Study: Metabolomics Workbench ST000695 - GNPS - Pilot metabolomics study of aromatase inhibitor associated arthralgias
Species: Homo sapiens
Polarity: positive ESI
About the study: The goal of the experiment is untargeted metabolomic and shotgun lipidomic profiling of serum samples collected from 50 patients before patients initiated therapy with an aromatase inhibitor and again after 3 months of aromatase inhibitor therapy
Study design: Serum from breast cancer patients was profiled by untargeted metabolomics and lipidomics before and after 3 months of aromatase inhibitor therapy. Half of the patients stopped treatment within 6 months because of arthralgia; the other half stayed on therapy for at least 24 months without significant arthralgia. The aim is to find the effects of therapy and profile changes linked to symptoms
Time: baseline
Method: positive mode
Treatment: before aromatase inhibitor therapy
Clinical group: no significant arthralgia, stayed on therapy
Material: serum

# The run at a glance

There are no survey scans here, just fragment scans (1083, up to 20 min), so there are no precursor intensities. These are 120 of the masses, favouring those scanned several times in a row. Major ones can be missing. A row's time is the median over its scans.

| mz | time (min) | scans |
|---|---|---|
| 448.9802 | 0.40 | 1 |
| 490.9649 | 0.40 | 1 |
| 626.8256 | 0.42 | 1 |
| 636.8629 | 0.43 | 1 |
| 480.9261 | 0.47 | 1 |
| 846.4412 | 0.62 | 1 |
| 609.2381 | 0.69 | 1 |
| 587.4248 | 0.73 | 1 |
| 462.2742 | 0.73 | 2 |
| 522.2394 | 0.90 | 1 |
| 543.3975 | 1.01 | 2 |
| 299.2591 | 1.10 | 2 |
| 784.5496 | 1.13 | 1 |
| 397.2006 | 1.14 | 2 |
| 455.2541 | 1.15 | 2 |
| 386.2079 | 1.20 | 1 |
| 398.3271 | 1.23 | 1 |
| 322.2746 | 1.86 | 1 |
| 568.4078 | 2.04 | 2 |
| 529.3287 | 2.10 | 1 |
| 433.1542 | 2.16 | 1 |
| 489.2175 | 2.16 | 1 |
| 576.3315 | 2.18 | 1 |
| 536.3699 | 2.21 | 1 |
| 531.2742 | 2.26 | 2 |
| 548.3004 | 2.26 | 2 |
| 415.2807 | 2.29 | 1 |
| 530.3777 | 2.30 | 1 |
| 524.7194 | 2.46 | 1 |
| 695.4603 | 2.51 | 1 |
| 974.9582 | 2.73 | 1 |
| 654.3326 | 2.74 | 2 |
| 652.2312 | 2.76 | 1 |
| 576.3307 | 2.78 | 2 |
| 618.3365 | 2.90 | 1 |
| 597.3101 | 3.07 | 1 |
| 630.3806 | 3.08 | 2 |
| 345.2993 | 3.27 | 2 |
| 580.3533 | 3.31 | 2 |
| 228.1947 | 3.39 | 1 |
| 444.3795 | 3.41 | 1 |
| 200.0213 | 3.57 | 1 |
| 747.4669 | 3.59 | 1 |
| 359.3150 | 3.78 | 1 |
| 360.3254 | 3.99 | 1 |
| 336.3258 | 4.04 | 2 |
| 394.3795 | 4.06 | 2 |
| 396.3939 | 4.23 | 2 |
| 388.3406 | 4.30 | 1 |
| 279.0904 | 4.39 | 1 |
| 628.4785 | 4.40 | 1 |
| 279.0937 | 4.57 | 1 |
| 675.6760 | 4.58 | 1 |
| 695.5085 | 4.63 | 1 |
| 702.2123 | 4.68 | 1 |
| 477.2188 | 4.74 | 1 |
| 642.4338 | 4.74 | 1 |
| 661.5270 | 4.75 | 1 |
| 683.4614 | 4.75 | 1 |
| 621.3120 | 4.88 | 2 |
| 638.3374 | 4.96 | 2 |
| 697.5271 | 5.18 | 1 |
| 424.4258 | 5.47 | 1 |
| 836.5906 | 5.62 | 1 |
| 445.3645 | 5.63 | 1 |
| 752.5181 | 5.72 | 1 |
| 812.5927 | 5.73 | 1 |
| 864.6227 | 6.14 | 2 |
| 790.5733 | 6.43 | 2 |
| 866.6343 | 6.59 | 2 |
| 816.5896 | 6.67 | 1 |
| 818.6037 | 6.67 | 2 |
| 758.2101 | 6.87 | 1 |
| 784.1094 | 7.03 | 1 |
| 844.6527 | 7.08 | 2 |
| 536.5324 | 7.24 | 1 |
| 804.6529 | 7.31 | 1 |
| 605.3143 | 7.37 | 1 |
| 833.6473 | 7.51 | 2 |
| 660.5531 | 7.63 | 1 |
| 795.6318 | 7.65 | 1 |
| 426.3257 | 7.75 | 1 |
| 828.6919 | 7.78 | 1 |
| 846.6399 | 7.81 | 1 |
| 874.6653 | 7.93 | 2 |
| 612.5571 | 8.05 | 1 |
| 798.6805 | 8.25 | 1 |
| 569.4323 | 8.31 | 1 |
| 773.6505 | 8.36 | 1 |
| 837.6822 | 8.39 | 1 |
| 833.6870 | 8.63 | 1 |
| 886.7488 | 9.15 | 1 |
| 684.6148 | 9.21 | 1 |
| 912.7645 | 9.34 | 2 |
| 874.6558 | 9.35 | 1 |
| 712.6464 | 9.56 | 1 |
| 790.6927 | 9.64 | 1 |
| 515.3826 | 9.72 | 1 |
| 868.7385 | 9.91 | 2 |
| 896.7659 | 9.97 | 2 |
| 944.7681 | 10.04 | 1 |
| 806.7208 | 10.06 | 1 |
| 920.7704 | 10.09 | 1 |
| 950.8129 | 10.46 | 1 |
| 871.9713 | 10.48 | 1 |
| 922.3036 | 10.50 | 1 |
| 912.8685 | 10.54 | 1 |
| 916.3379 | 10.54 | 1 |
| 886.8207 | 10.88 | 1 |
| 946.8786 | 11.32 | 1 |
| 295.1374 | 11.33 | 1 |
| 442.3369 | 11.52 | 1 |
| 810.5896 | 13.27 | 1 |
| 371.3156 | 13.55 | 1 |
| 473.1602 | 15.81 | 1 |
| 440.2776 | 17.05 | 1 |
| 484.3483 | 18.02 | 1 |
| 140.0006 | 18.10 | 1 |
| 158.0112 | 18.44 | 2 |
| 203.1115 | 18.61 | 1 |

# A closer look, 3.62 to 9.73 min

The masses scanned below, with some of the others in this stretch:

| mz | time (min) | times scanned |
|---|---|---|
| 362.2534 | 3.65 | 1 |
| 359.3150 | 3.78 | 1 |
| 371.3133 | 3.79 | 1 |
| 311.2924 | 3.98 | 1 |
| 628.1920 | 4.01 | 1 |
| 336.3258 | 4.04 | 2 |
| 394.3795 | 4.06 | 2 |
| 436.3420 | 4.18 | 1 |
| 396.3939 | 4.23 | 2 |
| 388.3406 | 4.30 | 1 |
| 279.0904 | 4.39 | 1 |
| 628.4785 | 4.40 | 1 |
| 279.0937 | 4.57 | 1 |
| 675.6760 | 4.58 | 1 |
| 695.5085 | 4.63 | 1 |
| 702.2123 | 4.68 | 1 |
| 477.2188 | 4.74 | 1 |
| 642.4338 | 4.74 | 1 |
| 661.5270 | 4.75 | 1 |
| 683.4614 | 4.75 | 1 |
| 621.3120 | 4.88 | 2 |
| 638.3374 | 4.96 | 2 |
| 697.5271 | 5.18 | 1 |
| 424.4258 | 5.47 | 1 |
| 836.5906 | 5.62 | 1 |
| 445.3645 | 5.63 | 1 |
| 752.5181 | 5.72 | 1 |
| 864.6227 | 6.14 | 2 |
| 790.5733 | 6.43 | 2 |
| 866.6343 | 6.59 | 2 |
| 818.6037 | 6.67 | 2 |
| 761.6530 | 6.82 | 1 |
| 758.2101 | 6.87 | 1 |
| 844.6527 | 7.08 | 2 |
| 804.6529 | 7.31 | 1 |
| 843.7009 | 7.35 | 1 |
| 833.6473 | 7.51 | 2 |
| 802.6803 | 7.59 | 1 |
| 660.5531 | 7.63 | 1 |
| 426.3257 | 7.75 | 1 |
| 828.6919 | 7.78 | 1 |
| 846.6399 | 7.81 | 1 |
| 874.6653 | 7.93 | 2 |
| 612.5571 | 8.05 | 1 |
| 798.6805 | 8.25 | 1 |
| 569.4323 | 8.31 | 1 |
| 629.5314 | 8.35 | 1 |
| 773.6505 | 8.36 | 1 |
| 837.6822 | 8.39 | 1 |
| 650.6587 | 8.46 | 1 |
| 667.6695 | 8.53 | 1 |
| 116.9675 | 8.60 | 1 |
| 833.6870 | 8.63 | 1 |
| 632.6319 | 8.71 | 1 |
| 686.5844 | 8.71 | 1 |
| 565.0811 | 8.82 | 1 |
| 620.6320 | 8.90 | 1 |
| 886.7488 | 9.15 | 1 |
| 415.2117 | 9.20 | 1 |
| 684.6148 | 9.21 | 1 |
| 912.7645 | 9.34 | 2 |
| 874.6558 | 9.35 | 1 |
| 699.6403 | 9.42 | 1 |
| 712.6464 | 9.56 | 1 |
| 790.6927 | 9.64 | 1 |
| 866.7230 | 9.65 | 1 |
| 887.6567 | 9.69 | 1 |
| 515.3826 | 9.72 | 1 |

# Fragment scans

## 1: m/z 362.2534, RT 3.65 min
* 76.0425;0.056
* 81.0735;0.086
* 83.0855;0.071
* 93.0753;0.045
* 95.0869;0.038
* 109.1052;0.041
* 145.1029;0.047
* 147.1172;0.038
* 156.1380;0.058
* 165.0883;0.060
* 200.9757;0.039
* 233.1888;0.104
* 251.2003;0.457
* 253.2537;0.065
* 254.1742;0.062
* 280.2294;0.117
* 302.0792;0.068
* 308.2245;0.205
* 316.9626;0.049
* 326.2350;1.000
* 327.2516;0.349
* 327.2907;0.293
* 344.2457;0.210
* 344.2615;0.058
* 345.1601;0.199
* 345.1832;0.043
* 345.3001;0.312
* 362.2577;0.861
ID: Ion C18H36NO6+, likely [M+H]+ of C18H35NO6; structure open.
Structure candidates for C18H35NO6 [M+H]+, most likely first:
  O=C(O)CNC(=O)CCCCCCCC(O)C(O)CCCCCCO (in silico) (0.18)
  none of these (0.82)
Annotated peaks:
  362.2577 = precursor
  344.2457 = C18H34NO5+ loss of H2O
  326.2350 = C18H32NO4+ loss of 2 H2O
  308.2245 = C18H30NO3+ loss of 3 H2O
  280.2294 = C17H30NO2+
  253.2537 = C17H33O+
  251.2003 = C16H27O2+
  233.1888 = C16H25O+
  156.1380 = C9H18NO+
  83.0855 = C6H11+

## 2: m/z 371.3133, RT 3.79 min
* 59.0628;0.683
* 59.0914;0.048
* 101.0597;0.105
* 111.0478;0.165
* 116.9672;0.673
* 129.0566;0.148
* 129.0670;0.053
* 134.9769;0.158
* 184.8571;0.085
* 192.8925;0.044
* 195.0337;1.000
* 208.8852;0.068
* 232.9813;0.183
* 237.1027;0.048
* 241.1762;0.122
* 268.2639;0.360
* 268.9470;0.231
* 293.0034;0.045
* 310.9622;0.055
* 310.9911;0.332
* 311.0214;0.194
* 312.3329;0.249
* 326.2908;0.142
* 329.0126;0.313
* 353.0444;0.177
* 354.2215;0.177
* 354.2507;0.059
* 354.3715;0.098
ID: Ion formula probably C22H43O4+. This spectrum alone may not be enough to confirm it. Much of the strong signal is not assigned to this ion.

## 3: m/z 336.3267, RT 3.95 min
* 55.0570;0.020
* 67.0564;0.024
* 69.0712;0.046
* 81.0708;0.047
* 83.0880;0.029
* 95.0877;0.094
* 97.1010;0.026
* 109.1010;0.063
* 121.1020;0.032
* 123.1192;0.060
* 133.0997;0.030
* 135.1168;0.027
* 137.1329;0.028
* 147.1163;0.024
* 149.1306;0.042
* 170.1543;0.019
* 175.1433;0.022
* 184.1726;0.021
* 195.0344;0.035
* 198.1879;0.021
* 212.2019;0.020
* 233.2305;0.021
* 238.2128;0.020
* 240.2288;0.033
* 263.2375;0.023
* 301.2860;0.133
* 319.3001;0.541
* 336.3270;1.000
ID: Ion formula C22H42NO+; adduct and structure open.
Annotated peaks:
  336.3270 = precursor
  319.3001 = C22H39O+ loss of NH3
  263.2375 = C18H31O+ loss of C4H11N
  147.1163 = C11H15+
  137.1329 = C10H17+
  135.1168 = C10H15+
  121.1020 = C9H13+
  109.1010 = C8H13+
  97.1010 = C7H13+
  81.0708 = C6H9+
  69.0712 = C5H9+

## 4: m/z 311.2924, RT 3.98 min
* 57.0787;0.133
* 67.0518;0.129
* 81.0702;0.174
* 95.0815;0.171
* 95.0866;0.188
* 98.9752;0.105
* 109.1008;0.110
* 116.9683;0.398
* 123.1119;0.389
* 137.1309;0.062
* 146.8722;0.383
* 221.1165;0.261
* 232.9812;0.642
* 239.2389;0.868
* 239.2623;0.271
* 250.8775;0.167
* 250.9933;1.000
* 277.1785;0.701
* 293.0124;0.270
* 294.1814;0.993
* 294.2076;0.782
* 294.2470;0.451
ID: Small ions: 95.0866 C7H11+, 81.0702 C6H9+. Formula: undetermined. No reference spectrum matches.

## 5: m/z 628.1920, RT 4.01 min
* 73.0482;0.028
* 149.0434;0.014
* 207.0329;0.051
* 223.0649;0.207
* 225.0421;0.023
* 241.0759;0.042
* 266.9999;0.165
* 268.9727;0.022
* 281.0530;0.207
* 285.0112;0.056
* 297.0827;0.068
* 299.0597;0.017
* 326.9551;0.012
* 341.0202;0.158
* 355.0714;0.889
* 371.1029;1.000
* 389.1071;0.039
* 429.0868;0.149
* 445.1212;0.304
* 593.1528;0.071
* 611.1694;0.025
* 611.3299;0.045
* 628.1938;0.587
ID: Formula: undetermined. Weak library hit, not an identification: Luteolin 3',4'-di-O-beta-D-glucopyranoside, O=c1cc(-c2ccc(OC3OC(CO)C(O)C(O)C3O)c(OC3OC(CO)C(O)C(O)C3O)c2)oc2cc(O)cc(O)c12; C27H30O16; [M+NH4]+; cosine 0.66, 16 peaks.

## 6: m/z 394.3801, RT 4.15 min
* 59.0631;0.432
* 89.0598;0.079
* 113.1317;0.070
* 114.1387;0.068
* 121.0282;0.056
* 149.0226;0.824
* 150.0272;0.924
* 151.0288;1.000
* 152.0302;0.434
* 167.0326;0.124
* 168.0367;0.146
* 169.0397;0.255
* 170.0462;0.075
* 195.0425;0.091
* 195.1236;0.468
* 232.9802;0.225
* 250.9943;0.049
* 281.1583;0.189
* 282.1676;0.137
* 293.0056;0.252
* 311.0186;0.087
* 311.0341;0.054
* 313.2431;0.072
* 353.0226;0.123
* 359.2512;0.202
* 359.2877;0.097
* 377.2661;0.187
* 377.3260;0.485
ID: Small ions: 113.1317 C8H17+, 89.0598 C4H9O2+. Formula: undetermined. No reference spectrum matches.

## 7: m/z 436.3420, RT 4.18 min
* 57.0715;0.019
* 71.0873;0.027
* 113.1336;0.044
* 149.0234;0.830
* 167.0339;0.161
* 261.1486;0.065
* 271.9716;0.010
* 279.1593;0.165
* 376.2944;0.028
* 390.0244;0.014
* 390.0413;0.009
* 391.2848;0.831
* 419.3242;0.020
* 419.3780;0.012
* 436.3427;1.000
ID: Ion C26H46NO4+, likely [M+NH4]+ of C26H42O4; structure open.
Annotated peaks:
  436.3427 = precursor
  391.2848 = C24H39O4+ loss of C2H7N
  279.1593 = C16H23O4+
  167.0339 = C8H7O4+
  149.0234 = C8H5O3+
  113.1336 = C8H17+

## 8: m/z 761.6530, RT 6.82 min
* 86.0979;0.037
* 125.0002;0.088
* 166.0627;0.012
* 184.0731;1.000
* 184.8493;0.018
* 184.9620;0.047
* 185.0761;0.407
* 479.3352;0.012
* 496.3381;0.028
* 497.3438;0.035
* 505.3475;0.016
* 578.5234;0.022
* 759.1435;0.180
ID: SM 38:0;O2, C43H89N2O6P, [M+H]+; sphingomyelin by its class-specific fragments.
Annotated peaks:
  184.0731 = C5H15NO4P+
  125.0002 = C2H6O4P+

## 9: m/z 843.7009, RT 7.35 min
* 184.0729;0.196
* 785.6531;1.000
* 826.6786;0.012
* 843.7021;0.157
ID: A weak lead: PC O-40:3, C48H92NO7P, [M+NH4]+. A better scan would help confirm this.
Annotated peaks:
  843.7021 = precursor
  785.6531 = C45H90N2O6P+ loss of C3H6O
  184.0729 = C5H15NO4P+

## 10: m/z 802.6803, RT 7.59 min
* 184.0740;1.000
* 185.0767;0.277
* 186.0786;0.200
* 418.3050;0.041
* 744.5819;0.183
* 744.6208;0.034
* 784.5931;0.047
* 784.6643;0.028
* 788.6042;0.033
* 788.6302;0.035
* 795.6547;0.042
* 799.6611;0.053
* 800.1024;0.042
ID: Ion formula probably C45H93N3O6P+. This ion alone may not settle the call.
Annotated peaks:
  184.0740 = C5H15NO4P+

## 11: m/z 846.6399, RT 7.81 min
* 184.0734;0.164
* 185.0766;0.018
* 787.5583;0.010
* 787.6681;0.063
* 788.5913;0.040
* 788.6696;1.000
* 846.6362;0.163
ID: Ion formula probably C48H90NNaO7P+. This ion alone may not settle the call. Much of the strong signal is not assigned to this ion.

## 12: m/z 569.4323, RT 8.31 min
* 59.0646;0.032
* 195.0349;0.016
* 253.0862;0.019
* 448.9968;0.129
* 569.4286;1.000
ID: Ion formula probably C35H62KO3+. This ion alone may not settle the call.

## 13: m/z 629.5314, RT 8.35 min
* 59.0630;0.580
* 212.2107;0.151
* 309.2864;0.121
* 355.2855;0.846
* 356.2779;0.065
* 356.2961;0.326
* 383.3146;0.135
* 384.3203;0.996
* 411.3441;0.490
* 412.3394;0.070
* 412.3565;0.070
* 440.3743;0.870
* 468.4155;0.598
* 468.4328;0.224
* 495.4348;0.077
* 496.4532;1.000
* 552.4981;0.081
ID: Ion formula probably C39H74KO3+. This ion alone may not settle the call.

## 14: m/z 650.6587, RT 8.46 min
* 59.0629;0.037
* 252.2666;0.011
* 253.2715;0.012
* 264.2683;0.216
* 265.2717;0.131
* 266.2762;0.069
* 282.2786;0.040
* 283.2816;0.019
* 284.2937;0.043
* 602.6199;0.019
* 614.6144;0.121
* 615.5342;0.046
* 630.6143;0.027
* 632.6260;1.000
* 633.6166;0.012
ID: Tentative formulas, best first: C46H84N+ 0.30. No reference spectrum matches.

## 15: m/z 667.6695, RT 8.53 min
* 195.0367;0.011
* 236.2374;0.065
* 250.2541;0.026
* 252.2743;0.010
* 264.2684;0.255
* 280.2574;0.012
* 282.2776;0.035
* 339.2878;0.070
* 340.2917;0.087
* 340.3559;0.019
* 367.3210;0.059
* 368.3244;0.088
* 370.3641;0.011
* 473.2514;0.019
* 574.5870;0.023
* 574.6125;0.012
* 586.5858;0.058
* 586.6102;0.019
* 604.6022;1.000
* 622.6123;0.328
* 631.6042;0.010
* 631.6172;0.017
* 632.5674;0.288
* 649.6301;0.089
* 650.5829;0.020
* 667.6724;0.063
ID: Precursor loses C2H7N to 622.6123. Tentative formulas, best first: C42H87N2O3+ 0.22. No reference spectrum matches.

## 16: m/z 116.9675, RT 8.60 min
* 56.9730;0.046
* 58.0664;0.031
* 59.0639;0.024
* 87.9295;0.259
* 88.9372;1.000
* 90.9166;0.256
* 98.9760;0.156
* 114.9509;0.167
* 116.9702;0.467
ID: Likely inorganic or metal-containing ion.

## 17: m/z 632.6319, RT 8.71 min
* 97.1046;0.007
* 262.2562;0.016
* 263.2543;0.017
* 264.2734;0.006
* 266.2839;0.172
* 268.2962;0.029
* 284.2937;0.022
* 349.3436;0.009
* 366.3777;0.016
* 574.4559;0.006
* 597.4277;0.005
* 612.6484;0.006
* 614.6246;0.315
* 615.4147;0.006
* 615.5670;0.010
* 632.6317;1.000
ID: Ion formula probably C42H82NO2+. This ion alone may not settle the call.
Annotated peaks:
  632.6317 = precursor
  614.6246 = C42H80NO+ loss of H2O
  284.2937 = C18H38NO+
  266.2839 = C18H36N+

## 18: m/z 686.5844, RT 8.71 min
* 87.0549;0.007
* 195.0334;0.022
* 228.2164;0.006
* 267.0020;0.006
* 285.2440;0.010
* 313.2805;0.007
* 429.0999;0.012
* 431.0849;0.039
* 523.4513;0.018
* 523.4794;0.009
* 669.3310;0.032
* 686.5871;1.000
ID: Ion formula probably C42H81KNO3+. This ion alone may not settle the call.

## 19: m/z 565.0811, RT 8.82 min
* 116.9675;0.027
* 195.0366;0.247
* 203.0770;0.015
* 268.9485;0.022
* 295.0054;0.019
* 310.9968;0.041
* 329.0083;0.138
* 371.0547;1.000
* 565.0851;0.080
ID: Tentative formulas, best first: C27H22N2O8PS+ 0.09. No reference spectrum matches.

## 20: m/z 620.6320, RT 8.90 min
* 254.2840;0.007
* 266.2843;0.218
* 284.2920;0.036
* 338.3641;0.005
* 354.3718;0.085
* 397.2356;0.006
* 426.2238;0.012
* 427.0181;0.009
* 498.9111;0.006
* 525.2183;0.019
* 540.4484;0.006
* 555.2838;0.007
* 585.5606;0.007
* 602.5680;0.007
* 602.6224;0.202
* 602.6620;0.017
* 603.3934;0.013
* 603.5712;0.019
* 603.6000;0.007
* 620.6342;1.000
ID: Precursor loses H2O to 602.6224. Tentative formulas, best first: C41H82NO2+ 0.94. If C41H82NO2+: assigned product ions: 602.6224 C41H80NO+, 354.3718 C23H48NO+, 266.2843 C18H36N+. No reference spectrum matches.

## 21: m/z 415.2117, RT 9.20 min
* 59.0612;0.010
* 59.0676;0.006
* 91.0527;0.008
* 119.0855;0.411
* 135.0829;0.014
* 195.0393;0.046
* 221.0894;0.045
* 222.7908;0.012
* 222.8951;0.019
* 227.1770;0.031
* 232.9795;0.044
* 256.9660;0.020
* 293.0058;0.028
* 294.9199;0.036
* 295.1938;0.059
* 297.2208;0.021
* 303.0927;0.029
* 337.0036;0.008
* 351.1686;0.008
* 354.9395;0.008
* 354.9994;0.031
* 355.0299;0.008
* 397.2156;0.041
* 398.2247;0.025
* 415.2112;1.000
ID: Ion formula probably C24H31O6+. A better scan would help confirm this.
Structure candidates, most likely first:
  Schizandrin, COc1cc2c(c(OC)c1OC)-c1c(cc(OC)c(OC)c1OC)CC(C)(O)C(C)C2 as [M+H-H2O]+ (0.19)
  Dimethyldibenzylidene sorbitol, Cc1ccc(C2OC3COC(c4ccc(C)c(C)c4)OC3C(C(O)CO)O2)cc1C as [M+H]+ (0.04)
  none of these (0.77)
Annotated peaks:
  415.2112 = precursor
  297.2208 = C21H29O+
  119.0855 = C9H11+

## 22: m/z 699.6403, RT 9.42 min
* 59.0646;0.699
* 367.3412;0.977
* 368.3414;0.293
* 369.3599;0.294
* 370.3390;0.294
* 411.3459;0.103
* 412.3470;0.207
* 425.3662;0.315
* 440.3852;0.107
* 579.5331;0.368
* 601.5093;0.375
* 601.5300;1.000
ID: Likely inorganic or metal-containing ion. A better scan would help confirm this.

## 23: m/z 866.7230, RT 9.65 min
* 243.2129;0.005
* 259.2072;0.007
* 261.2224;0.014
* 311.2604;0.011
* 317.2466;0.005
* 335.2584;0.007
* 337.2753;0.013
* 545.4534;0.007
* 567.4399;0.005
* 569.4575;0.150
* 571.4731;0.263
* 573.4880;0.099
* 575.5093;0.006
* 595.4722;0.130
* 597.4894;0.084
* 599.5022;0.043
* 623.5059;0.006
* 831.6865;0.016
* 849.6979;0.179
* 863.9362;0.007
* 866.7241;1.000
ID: Level 3: TG 52:7 | C55H92O6 | [M+NH4]+.
Annotated peaks:
  866.7241 = precursor
  849.6979 = C55H93O6+ loss of NH3
  831.6865 = C55H91O5+ loss of H2O + NH3
  599.5022 = C39H67O4+
  597.4894 = C39H65O4+
  595.4722 = C39H63O4+
  573.4880 = C37H65O4+
  571.4731 = C37H63O4+
  569.4575 = C37H61O4+
  337.2753 = C21H37O3+
  311.2604 = C19H35O3+
  261.2224 = C18H29O+

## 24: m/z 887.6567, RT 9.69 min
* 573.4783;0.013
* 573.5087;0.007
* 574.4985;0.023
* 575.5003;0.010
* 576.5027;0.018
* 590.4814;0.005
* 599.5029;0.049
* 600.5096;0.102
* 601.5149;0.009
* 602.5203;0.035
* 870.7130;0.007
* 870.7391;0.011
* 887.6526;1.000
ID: Comes out with scan 23, and together they fit one molecule, C55H92O6, as [M+NH4]+ there and [M+K]+ here. That would make the ion C55H92KO6+.
Annotated peaks:
  887.6526 = precursor
  599.5029 = C39H67O4+
  573.4783 = C39H66K+

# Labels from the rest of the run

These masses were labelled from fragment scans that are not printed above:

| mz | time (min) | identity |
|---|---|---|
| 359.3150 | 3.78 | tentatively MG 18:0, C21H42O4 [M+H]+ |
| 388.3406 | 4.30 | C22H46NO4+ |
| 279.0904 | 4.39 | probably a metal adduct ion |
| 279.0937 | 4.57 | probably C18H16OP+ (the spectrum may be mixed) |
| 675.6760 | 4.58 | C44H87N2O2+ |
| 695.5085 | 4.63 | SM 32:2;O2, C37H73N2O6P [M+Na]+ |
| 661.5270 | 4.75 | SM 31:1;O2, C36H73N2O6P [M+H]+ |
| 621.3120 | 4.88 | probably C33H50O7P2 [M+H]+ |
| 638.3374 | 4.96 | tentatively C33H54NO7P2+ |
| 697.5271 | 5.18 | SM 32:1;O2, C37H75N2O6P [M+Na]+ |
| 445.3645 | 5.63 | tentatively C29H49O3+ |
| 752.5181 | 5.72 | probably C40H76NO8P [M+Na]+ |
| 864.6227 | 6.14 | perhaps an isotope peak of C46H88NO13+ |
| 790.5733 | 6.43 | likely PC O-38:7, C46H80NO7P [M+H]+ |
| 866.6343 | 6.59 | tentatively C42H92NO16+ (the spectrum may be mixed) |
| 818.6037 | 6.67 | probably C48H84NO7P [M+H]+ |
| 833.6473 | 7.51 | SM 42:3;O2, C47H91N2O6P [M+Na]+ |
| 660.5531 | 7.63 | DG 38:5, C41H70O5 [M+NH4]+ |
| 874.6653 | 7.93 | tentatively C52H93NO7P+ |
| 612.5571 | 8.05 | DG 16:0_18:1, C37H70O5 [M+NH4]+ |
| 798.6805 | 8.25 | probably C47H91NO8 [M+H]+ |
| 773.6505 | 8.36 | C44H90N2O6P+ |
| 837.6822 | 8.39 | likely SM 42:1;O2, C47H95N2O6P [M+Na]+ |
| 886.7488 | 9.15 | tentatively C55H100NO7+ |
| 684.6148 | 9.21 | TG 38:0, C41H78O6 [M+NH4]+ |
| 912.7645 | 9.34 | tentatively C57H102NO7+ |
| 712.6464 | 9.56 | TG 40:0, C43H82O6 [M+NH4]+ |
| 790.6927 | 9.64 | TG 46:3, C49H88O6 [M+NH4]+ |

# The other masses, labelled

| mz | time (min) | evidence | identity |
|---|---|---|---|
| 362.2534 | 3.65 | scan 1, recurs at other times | probably C18H35NO6 [M+H]+ (perhaps background, or a peak's tail) |
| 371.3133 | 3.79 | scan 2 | tentatively C22H43O4+ (the spectrum may be mixed) |
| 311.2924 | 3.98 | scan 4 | unknown |
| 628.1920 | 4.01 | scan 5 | unknown |
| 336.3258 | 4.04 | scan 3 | C22H42NO+ |
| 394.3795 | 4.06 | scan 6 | unknown |
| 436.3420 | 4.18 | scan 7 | probably C26H42O4 [M+NH4]+ |
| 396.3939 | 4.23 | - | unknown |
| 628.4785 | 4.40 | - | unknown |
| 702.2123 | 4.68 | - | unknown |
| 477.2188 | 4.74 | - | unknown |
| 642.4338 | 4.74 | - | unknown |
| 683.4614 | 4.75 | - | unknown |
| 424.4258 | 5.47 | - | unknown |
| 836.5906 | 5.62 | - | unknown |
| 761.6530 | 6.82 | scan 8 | SM 38:0;O2, C43H89N2O6P [M+H]+ |
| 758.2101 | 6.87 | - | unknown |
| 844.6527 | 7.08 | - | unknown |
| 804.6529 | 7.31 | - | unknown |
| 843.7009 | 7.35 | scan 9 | tentatively PC O-40:3, C48H92NO7P [M+NH4]+ |
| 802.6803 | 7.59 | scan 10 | tentatively C45H93N3O6P+ |
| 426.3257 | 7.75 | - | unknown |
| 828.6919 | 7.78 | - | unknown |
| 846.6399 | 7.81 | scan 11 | tentatively C48H90NNaO7P+ (the spectrum may be mixed) |
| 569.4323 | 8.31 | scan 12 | tentatively C35H62KO3+ |
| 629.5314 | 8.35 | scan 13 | tentatively C39H74KO3+ |
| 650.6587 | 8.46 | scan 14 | unknown |
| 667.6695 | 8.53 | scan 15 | unknown |
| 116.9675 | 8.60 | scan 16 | probably an inorganic or metal-containing ion |
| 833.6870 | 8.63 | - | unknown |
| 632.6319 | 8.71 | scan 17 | tentatively C42H82NO2+ |
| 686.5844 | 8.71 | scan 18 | tentatively C42H81KNO3+ |
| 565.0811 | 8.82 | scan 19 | unknown |
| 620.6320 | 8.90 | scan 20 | unknown |
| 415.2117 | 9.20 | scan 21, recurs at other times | tentatively C24H31O6+ (perhaps background, or a peak's tail) |
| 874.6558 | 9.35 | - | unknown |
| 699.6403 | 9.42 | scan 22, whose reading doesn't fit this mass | unknown |
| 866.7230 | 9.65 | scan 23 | TG 52:7, C55H92O6 [M+NH4]+ |
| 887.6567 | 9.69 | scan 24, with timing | probably [M+K]+ of the molecule that gives 866.7230 (TG 52:7) |
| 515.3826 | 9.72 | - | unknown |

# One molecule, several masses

- At 9.65 min, 2 masses probably come from one molecule, TG 52:7 (C55H92O6): 866.7230 [M+NH4]+ and 887.6567 [M+K]+.